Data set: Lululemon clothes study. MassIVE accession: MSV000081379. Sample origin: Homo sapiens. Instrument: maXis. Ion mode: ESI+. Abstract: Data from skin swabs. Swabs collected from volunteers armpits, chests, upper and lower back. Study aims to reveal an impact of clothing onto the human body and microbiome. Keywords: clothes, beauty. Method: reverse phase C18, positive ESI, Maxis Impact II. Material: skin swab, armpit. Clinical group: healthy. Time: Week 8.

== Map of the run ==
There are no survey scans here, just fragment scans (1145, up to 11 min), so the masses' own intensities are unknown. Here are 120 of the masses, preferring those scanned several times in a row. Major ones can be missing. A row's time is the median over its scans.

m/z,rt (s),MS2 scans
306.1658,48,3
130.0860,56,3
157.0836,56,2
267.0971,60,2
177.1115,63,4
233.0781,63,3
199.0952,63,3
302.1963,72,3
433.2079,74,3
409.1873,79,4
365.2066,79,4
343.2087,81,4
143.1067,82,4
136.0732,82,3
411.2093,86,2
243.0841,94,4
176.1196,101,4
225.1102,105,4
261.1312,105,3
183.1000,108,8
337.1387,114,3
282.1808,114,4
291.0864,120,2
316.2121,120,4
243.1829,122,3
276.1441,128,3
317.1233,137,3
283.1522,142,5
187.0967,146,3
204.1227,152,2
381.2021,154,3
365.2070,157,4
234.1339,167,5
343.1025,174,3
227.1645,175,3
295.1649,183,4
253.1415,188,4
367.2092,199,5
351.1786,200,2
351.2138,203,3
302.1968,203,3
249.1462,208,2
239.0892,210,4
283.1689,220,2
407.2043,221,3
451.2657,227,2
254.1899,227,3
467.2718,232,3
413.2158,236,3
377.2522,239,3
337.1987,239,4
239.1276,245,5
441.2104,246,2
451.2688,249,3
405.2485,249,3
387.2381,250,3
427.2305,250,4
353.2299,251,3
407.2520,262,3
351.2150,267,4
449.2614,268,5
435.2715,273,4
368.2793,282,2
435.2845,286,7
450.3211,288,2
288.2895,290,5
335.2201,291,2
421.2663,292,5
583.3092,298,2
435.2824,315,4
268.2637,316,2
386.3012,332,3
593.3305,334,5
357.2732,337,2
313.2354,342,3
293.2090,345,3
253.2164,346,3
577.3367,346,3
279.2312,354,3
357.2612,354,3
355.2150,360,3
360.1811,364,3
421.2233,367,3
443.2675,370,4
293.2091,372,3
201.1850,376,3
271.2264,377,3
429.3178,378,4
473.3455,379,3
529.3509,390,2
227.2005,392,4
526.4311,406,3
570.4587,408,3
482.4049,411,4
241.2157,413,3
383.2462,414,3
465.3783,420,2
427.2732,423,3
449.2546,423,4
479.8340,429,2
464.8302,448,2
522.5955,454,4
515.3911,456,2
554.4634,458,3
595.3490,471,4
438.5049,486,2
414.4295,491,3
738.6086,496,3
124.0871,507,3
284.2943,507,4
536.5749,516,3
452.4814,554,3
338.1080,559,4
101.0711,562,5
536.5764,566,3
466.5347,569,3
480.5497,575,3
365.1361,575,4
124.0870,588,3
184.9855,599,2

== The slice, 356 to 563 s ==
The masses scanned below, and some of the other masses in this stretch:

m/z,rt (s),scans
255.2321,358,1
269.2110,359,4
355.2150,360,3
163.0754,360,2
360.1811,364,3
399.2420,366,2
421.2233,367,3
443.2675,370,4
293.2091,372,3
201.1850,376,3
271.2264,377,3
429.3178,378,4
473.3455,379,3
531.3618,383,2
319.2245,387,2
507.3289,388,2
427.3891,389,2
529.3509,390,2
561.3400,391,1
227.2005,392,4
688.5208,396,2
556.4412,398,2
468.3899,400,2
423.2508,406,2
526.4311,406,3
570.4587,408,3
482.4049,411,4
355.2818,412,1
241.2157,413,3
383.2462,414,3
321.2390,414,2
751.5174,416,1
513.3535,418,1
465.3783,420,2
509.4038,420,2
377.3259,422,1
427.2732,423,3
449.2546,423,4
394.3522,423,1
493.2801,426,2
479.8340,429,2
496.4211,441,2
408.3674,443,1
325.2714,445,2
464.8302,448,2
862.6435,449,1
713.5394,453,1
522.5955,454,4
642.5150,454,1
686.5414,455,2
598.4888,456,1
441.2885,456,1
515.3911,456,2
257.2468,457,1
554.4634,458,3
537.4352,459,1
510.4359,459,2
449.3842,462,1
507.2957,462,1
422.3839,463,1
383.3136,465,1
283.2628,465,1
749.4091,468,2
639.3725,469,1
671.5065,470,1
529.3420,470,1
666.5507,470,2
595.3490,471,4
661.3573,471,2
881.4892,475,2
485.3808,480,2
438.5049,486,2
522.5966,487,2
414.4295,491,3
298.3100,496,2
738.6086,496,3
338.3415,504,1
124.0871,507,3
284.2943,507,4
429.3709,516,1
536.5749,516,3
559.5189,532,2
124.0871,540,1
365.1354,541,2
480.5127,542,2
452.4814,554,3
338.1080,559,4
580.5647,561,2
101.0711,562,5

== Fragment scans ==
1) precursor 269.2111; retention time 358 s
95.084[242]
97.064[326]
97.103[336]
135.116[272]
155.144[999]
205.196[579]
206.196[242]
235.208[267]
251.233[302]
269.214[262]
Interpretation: Ion formula C16H29O3+; adduct and structure open.
Peak assignments:
- 269.214 = C16H29O3+ precursor
- 205.196 = C15H25+
- 155.144 = C10H19O+
- 135.116 = C10H15+
- 97.103 = C7H13+
- 97.064 = C6H9O+
- 95.084 = C7H11+

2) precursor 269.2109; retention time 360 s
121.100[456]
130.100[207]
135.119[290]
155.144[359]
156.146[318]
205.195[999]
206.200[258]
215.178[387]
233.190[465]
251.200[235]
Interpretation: Ion formula C16H29O3+; adduct and structure open.
Peak assignments:
- 251.200 = C16H27O2+
- 233.190 = C16H25O+
- 215.178 = C16H23+
- 205.195 = C15H25+
- 155.144 = C10H19O+
- 135.119 = C10H15+
- 121.100 = C9H13+

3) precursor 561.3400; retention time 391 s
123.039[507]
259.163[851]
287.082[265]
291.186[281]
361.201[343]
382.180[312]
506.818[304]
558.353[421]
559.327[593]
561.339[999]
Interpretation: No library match. Formula: undetermined.

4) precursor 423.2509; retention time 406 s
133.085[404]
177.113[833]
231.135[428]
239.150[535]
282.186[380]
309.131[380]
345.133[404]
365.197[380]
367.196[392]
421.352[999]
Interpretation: Best ion formula, uncertain: C20H40O7P+. This scan alone may not settle the call. Some main peaks are unassigned, so the spectrum may be mixed.

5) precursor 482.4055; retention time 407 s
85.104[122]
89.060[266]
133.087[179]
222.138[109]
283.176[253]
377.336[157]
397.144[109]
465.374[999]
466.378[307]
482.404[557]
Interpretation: Ion C25H56NO7+, likely [M+NH4]+ of C25H52O7; structure open. This scan alone may not settle the call.
Structure candidates for C25H52O7 [M+NH4]+, most likely first:
- CCCCCCCCCCCCCOCCOCCOCCOCCOCCOCCO 0.27
- CC(C)CCCCCCCCCCOCCOCCOCCOCCOCCOCCO 0.12
- none of these 0.61
Peak assignments:
- 482.404 = C25H56NO7+ precursor
- 465.374 = C25H53O7+
- 283.176 = C12H27O7+

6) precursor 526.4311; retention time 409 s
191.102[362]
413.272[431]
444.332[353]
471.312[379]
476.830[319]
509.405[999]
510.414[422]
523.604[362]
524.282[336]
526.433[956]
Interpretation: Best ion formula, uncertain: C27H60NO8+. This scan alone may not settle the call.

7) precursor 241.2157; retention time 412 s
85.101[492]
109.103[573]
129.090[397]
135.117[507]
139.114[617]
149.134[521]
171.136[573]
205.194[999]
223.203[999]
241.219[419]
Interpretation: Ion formula C15H29O2+; adduct and structure open.
Peak assignments:
- 241.219 = C15H29O2+ precursor
- 223.203 = C15H27O+
- 205.194 = C15H25+
- 171.136 = C10H19O2+
- 139.114 = C9H15O+
- 129.090 = C7H13O2+
- 109.103 = C8H13+
- 85.101 = C6H13+

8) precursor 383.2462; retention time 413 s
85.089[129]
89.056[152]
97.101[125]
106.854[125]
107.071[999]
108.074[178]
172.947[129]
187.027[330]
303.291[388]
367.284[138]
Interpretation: [M+H]+ of C18H38O6S; probably 2-(2-tetradecoxyethoxy)ethyl hydrogen sulfate, CCCCCCCCCCCCCCOCCOCCOS(=O)(=O)O or a near isomer. Likely class: Organic sulfuric acids and derivatives. This scan alone may not settle the call.
Peak assignments:
- 303.291 = C18H39O3+
- 187.027 = C4H11O6S+
- 107.071 = C4H11O3+
- 97.101 = C7H13+

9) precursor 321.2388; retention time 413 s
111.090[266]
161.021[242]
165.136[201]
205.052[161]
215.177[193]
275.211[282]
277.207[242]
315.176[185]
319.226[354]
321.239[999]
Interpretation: Best ion formula, uncertain: C18H34NaO3+. Another ion of the same compound would help confirm this.

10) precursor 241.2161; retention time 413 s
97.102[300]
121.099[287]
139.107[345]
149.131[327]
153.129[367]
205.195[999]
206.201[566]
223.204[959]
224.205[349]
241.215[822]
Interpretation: Ion C15H29O2+, likely [M+H]+ of C15H28O2; structure open.
Peak assignments:
- 241.215 = C15H29O2+ precursor
- 223.204 = C15H27O+
- 205.195 = C15H25+
- 153.129 = C10H17O+
- 121.099 = C9H13+
- 97.102 = C7H13+

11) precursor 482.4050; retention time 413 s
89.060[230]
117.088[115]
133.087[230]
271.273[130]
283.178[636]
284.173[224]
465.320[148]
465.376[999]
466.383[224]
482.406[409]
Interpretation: Best ion formula, uncertain: C25H56NO7+. Likely class: Organooxygen compounds. This scan alone may not settle the call.
Peak assignments:
- 482.406 = C25H56NO7+ precursor
- 465.376 = C25H53O7+
- 284.173 = C11H26NO7+
- 283.178 = C12H27O7+

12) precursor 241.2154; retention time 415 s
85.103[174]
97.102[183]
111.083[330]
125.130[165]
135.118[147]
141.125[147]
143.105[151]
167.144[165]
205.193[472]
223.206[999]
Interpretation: Ion formula C15H29O2+; adduct and structure open.
Peak assignments:
- 223.206 = C15H27O+
- 205.193 = C15H25+
- 167.144 = C11H19O+
- 143.105 = C8H15O2+
- 97.102 = C7H13+

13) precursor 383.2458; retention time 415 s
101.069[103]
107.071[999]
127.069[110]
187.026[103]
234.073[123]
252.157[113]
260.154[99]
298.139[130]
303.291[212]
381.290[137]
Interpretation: [M+H]+ of C18H38O6S; a weak lead is 2-(2-tetradecoxyethoxy)ethyl hydrogen sulfate, CCCCCCCCCCCCCCOCCOCCOS(=O)(=O)O or something close to it. This scan alone may not settle the call.
Peak assignments:
- 303.291 = C18H39O3+
- 107.071 = C4H11O3+

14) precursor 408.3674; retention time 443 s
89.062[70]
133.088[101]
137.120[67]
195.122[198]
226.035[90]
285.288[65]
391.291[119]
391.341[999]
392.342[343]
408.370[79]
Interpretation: Ion C22H50NO5+, likely [M+NH4]+ of C22H46O5; structure open.
Structure candidates for C22H46O5 [M+NH4]+, most likely first:
- 2-[2-[2-(2-tetradecoxyethoxy)ethoxy]ethoxy]ethanol, CCCCCCCCCCCCCCOCCOCCOCCOCCO 0.45
- CCCCCCCCCCC(C)CCOCCOCCOCCOCCO (in silico) 0.03
- none of these 0.52
Peak assignments:
- 408.370 = C22H50NO5+ precursor
- 391.341 = C22H47O5+
- 195.122 = C8H19O5+

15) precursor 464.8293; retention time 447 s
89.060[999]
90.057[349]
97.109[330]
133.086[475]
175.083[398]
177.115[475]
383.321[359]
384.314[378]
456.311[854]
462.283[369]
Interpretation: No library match. Formula: undetermined. Fragments with one fitting formula: 89.060 C4H9O2+.

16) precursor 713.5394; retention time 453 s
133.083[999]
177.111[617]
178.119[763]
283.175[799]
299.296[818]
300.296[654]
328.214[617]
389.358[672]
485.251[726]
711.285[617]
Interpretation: Best ion formula, uncertain: C37H77O12+. This scan alone may not settle the call.

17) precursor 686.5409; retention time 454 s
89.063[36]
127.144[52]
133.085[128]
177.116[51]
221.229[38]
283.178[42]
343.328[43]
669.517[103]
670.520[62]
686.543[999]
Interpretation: Best ion formula, uncertain: C35H76NO11+.
Peak assignments:
- 686.543 = C35H76NO11+ precursor
- 669.517 = C35H73O11+
- 221.229 = C16H29+
- 133.085 = C6H13O3+

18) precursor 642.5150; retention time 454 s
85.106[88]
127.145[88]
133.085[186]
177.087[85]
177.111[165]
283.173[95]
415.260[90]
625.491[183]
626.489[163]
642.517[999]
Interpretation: Best ion formula, uncertain: C33H72NO10+.

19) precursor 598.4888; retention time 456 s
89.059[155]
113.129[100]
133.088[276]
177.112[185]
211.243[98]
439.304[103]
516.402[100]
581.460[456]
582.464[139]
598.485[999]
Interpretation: Best ion formula, uncertain: C31H68NO9+.

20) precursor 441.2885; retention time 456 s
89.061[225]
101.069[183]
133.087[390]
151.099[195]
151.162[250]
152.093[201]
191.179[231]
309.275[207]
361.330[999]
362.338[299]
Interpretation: [M+H]+ of C21H44O7S; a weak lead is 2-[2-(2-pentadecoxyethoxy)ethoxy]ethyl hydrogen sulfate, CCCCCCCCCCCCCCCOCCOCCOCCOS(=O)(=O)O or something close to it.
Peak assignments:
- 361.330 = C21H45O4+
- 309.275 = C20H37O2+
- 191.179 = C14H23+
- 133.087 = C6H13O3+
- 89.061 = C4H9O2+

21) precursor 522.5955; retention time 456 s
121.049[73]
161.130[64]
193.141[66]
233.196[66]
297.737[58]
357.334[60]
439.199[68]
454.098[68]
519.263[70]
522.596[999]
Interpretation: Best ion formula, uncertain: C36H76N+. This scan alone may not settle the call.

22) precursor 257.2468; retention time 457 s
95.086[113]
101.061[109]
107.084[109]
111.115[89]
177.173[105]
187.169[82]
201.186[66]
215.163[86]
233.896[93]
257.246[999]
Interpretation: Ion formula C16H33O2+; adduct and structure open.
Peak assignments:
- 257.246 = C16H33O2+ precursor
- 201.186 = C12H25O2+
- 187.169 = C11H23O2+
- 111.115 = C8H15+
- 107.084 = C8H11+
- 101.061 = C5H9O2+
- 95.086 = C7H11+

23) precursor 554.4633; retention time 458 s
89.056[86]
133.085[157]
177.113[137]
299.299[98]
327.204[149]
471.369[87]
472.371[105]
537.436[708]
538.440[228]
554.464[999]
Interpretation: [M+NH4]+ of C29H60O8; a weak lead is CCCCCCCCCCCCCCCOCCOCCOCCOCCOCCOCCOCCO or something close to it. Likely class: Organooxygen compounds.
Peak assignments:
- 554.464 = C29H64NO8+ precursor
- 537.436 = C29H61O8+
- 327.204 = C14H31O8+

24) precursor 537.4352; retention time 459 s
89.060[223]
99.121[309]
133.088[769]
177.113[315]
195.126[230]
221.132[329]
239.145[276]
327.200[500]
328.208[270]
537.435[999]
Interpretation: Elutes with scan 23, and the two masses fit one molecule, C29H60O8, as [M+NH4]+ there and [M+H]+ here. So this ion is probably C29H61O8+.

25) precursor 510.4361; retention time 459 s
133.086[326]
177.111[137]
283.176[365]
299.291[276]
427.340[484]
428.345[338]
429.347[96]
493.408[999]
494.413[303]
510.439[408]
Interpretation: Ion formula C27H60NO7+; adduct and structure open. Another ion of the same compound would help confirm this.
Peak assignments:
- 510.439 = C27H60NO7+ precursor
- 493.408 = C27H57O7+
- 283.176 = C12H27O7+

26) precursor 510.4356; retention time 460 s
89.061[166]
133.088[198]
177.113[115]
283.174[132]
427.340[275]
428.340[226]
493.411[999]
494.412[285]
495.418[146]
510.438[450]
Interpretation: [M+NH4]+ of C27H56O7; a weak lead is CCCCCCCCCCCCCCCOCCOCCOCCOCCOCCOCCO or something close to it. This scan alone may not settle the call.
Peak assignments:
- 510.438 = C27H60NO7+ precursor
- 493.411 = C27H57O7+
- 283.174 = C12H27O7+

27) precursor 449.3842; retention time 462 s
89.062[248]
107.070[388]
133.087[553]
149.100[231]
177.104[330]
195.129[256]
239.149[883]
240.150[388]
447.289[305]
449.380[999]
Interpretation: Ion formula C25H53O6+; adduct and structure open. This scan alone may not settle the call.

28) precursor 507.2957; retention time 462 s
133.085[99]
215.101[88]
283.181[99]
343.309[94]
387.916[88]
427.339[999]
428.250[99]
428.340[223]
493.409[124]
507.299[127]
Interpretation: Best ion formula, uncertain: C23H48NaO8S+. This spectrum alone may not be enough to confirm it.
Structure candidates for C23H48O8S [M+Na]+, most likely first:
- CCCCCCCCCCCCCCCOCCOCCOCCOCCOS(=O)(=O)O 0.33
- none of these 0.67
Peak assignments:
- 507.299 = C23H48NaO8S+ precursor
- 427.339 = C23H48NaO5+
- 133.085 = C6H13O3+

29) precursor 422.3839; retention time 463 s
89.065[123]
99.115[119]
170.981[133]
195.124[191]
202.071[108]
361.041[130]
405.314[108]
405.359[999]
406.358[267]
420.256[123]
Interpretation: Best ion formula, uncertain: C23H52NO5+. This scan alone may not settle the call.
Structure candidates for C23H48O5 [M+NH4]+, most likely first:
- 2-[2-[2-(2-pentadecoxyethoxy)ethoxy]ethoxy]ethanol, CCCCCCCCCCCCCCCOCCOCCOCCOCCO 0.29
- none of these 0.71
Peak assignments:
- 405.359 = C23H49O5+
- 195.124 = C8H19O5+

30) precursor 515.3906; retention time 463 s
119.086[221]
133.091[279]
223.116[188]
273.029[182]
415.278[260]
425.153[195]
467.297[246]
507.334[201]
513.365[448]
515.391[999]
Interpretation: Comes out with scan 26, and together they fit one molecule, C27H56O7, as [M+NH4]+ there and [M+Na]+ here. The ion is then C27H56NaO7+.

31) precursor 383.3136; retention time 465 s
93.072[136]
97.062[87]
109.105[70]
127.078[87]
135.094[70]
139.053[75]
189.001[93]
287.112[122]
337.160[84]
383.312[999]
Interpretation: Best ion formula, uncertain: C21H44NaO4+. Another ion of the same compound would help confirm this.

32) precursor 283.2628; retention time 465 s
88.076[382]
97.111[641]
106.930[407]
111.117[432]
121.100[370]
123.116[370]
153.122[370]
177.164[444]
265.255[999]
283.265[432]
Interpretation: Ion formula C18H35O2+; adduct and structure open. Some main peaks are unassigned, so the spectrum may be mixed.

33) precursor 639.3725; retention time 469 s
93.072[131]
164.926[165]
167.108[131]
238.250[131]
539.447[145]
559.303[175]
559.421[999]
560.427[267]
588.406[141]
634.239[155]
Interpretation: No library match. Formula: undetermined. Precursor loses SO3 to 559.421. Fragments with one fitting formula: 93.072 C7H9+.

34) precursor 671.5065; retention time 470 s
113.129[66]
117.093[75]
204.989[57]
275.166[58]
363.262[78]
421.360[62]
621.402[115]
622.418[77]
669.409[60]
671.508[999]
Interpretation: Best ion formula, uncertain: C36H72NaO9+. Another ion of the same compound would help confirm this.

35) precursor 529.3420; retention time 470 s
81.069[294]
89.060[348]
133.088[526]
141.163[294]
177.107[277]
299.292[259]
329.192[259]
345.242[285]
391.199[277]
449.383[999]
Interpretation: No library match. Formula: undetermined. Fragments with one fitting formula: 141.163 C10H21+, 89.060 C4H9O2+.

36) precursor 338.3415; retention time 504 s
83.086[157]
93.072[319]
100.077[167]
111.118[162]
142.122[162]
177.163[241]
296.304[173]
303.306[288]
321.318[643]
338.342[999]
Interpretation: Ion formula C22H44NO+; adduct and structure open.
Peak assignments:
- 338.342 = C22H44NO+ precursor
- 321.318 = C22H41O+
- 303.306 = C22H39+
- 177.163 = C13H21+
- 142.122 = C8H16NO+
- 111.118 = C8H15+
- 100.077 = C5H10NO+
- 93.072 = C7H9+
- 83.086 = C6H11+

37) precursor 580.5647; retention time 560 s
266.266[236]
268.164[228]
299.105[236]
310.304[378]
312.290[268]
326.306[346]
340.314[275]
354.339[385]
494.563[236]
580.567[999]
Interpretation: [M+H]+ of Cer 37:1;O2, C37H73NO3 (rule-based lipid annotation).
Peak assignments:
- 580.567 = C37H74NO3+ precursor
- 494.563 = C34H72N+
- 354.339 = C22H44NO2+
- 326.306 = C20H40NO2+
- 312.290 = C19H38NO2+

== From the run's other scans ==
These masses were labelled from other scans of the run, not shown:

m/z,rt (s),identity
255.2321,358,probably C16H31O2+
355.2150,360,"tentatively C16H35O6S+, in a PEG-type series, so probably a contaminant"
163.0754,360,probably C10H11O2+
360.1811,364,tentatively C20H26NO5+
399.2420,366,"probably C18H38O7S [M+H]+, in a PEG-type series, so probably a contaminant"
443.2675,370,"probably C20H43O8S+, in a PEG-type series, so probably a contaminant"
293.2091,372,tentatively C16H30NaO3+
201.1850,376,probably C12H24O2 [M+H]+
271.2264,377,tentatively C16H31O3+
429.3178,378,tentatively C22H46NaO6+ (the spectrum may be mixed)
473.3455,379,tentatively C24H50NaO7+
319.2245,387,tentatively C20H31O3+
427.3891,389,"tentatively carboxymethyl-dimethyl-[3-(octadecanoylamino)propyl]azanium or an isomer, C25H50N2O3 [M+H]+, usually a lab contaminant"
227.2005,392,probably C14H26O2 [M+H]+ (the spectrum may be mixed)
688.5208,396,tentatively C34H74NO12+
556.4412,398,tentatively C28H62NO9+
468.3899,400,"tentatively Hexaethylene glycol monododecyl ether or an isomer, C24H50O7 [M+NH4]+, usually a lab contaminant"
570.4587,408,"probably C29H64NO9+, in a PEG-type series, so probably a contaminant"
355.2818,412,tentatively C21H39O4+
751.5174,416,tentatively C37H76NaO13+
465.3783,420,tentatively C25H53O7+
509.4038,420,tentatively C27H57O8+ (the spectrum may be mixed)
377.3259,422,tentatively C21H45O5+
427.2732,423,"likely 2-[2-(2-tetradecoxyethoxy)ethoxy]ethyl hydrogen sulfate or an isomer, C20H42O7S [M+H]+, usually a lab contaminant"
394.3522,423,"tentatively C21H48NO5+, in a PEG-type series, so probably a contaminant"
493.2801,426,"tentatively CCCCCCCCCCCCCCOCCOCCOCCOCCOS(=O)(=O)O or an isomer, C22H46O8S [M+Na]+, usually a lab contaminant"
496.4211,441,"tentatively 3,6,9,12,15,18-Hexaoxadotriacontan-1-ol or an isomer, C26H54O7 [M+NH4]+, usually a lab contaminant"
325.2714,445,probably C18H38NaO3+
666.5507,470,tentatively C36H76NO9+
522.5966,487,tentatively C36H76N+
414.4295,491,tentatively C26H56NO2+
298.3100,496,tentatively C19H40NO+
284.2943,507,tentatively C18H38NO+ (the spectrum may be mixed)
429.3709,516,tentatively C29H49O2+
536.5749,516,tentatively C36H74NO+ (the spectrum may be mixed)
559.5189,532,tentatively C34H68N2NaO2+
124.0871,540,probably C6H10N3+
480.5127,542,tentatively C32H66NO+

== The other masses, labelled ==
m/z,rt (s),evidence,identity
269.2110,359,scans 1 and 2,C16H29O3+
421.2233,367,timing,"probably [M+Na]+ of the molecule that gives 399.2420 (C18H38O7S), in a PEG-type series, so probably a contaminant"
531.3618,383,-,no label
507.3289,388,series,"probably an ethoxylated polymer, in a series with steps of C2H4O"
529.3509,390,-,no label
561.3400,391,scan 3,no label
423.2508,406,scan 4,tentatively C20H40O7P+ (the spectrum may be mixed)
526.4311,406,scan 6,"tentatively C27H60NO8+, in a PEG-type series, so probably a contaminant"
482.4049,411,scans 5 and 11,"probably C25H52O7 [M+NH4]+, in a PEG-type series, so probably a contaminant"
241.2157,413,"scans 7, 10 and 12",probably C15H28O2 [M+H]+
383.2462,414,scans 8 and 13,"likely 2-(2-tetradecoxyethoxy)ethyl hydrogen sulfate or an isomer, C18H38O6S [M+H]+, usually a lab contaminant"
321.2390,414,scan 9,tentatively C18H34NaO3+
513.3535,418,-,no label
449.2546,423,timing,"probably [M+Na]+ of the molecule that gives 427.2732 (C20H42O7S), usually a lab contaminant"
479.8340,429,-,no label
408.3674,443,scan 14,probably C22H46O5 [M+NH4]+
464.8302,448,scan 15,no label
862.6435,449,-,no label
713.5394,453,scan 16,tentatively C37H77O12+
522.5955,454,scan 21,tentatively C36H76N+
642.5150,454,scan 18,"tentatively C33H72NO10+, in a PEG-type series, so probably a contaminant"
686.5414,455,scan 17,"tentatively C35H76NO11+, in a PEG-type series, so probably a contaminant"
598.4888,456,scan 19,"tentatively C31H68NO9+, in a PEG-type series, so probably a contaminant"
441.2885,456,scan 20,"tentatively 2-[2-(2-pentadecoxyethoxy)ethoxy]ethyl hydrogen sulfate or an isomer, C21H44O7S [M+H]+, usually a lab contaminant"
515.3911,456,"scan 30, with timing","probably [M+Na]+ of the molecule that gives 510.4359 (tentatively CCCCCCCCCCCCCCCOCCOCCOCCOCCOCCOCCO or an isomer), usually a lab contaminant"
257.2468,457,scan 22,C16H33O2+
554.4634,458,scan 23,"tentatively CCCCCCCCCCCCCCCOCCOCCOCCOCCOCCOCCOCCO or an isomer, C29H60O8 [M+NH4]+, usually a lab contaminant"
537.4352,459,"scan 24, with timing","probably [M+H]+ of the molecule that gives 554.4634 (tentatively CCCCCCCCCCCCCCCOCCOCCOCCOCCOCCOCCOCCO or an isomer), usually a lab contaminant"
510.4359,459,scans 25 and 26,"tentatively CCCCCCCCCCCCCCCOCCOCCOCCOCCOCCOCCO or an isomer, C27H56O7 [M+NH4]+, usually a lab contaminant"
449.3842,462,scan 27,probably C25H53O6+
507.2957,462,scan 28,"tentatively C23H48NaO8S+, in a PEG-type series, so probably a contaminant"
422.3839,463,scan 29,tentatively C23H52NO5+
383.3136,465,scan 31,tentatively C21H44NaO4+
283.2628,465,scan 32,probably C18H35O2+ (the spectrum may be mixed)
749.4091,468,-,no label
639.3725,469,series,"probably an ethoxylated polymer, in a series with steps of C2H4O"
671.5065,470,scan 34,tentatively C36H72NaO9+
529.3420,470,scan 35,no label
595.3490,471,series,"probably an ethoxylated polymer, in a series with steps of C2H4O"
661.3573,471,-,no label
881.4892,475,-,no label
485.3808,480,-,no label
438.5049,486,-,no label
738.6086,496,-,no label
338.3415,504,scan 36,C22H44NO+
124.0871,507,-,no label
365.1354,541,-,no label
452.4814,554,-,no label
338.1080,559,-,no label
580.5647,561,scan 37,"Cer 37:1;O2, C37H73NO3 [M+H]+"
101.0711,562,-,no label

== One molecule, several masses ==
- At 366 s, 2 masses probably come from one molecule, C18H38O7S, in a PEG-type series, so probably a contaminant: 399.2420 [M+H]+ and 421.2233 [M+Na]+.
- At 423 s, 2 masses probably come from one molecule, likely 2-[2-(2-tetradecoxyethoxy)ethoxy]ethyl hydrogen sulfate or an isomer (C20H42O7S), usually a lab contaminant: 427.2732 [M+H]+ and 449.2546 [M+Na]+.
- At 458 s, 2 masses probably come from one molecule, tentatively CCCCCCCCCCCCCCCOCCOCCOCCOCCOCCOCCOCCO or an isomer (C29H60O8), usually a lab contaminant: 554.4634 [M+NH4]+ and 537.4352 [M+H]+.
- At 459 s, 2 masses probably come from one molecule, tentatively CCCCCCCCCCCCCCCOCCOCCOCCOCCOCCOCCO or an isomer (C27H56O7), usually a lab contaminant: 510.4359 [M+NH4]+ and 515.3911 [M+Na]+.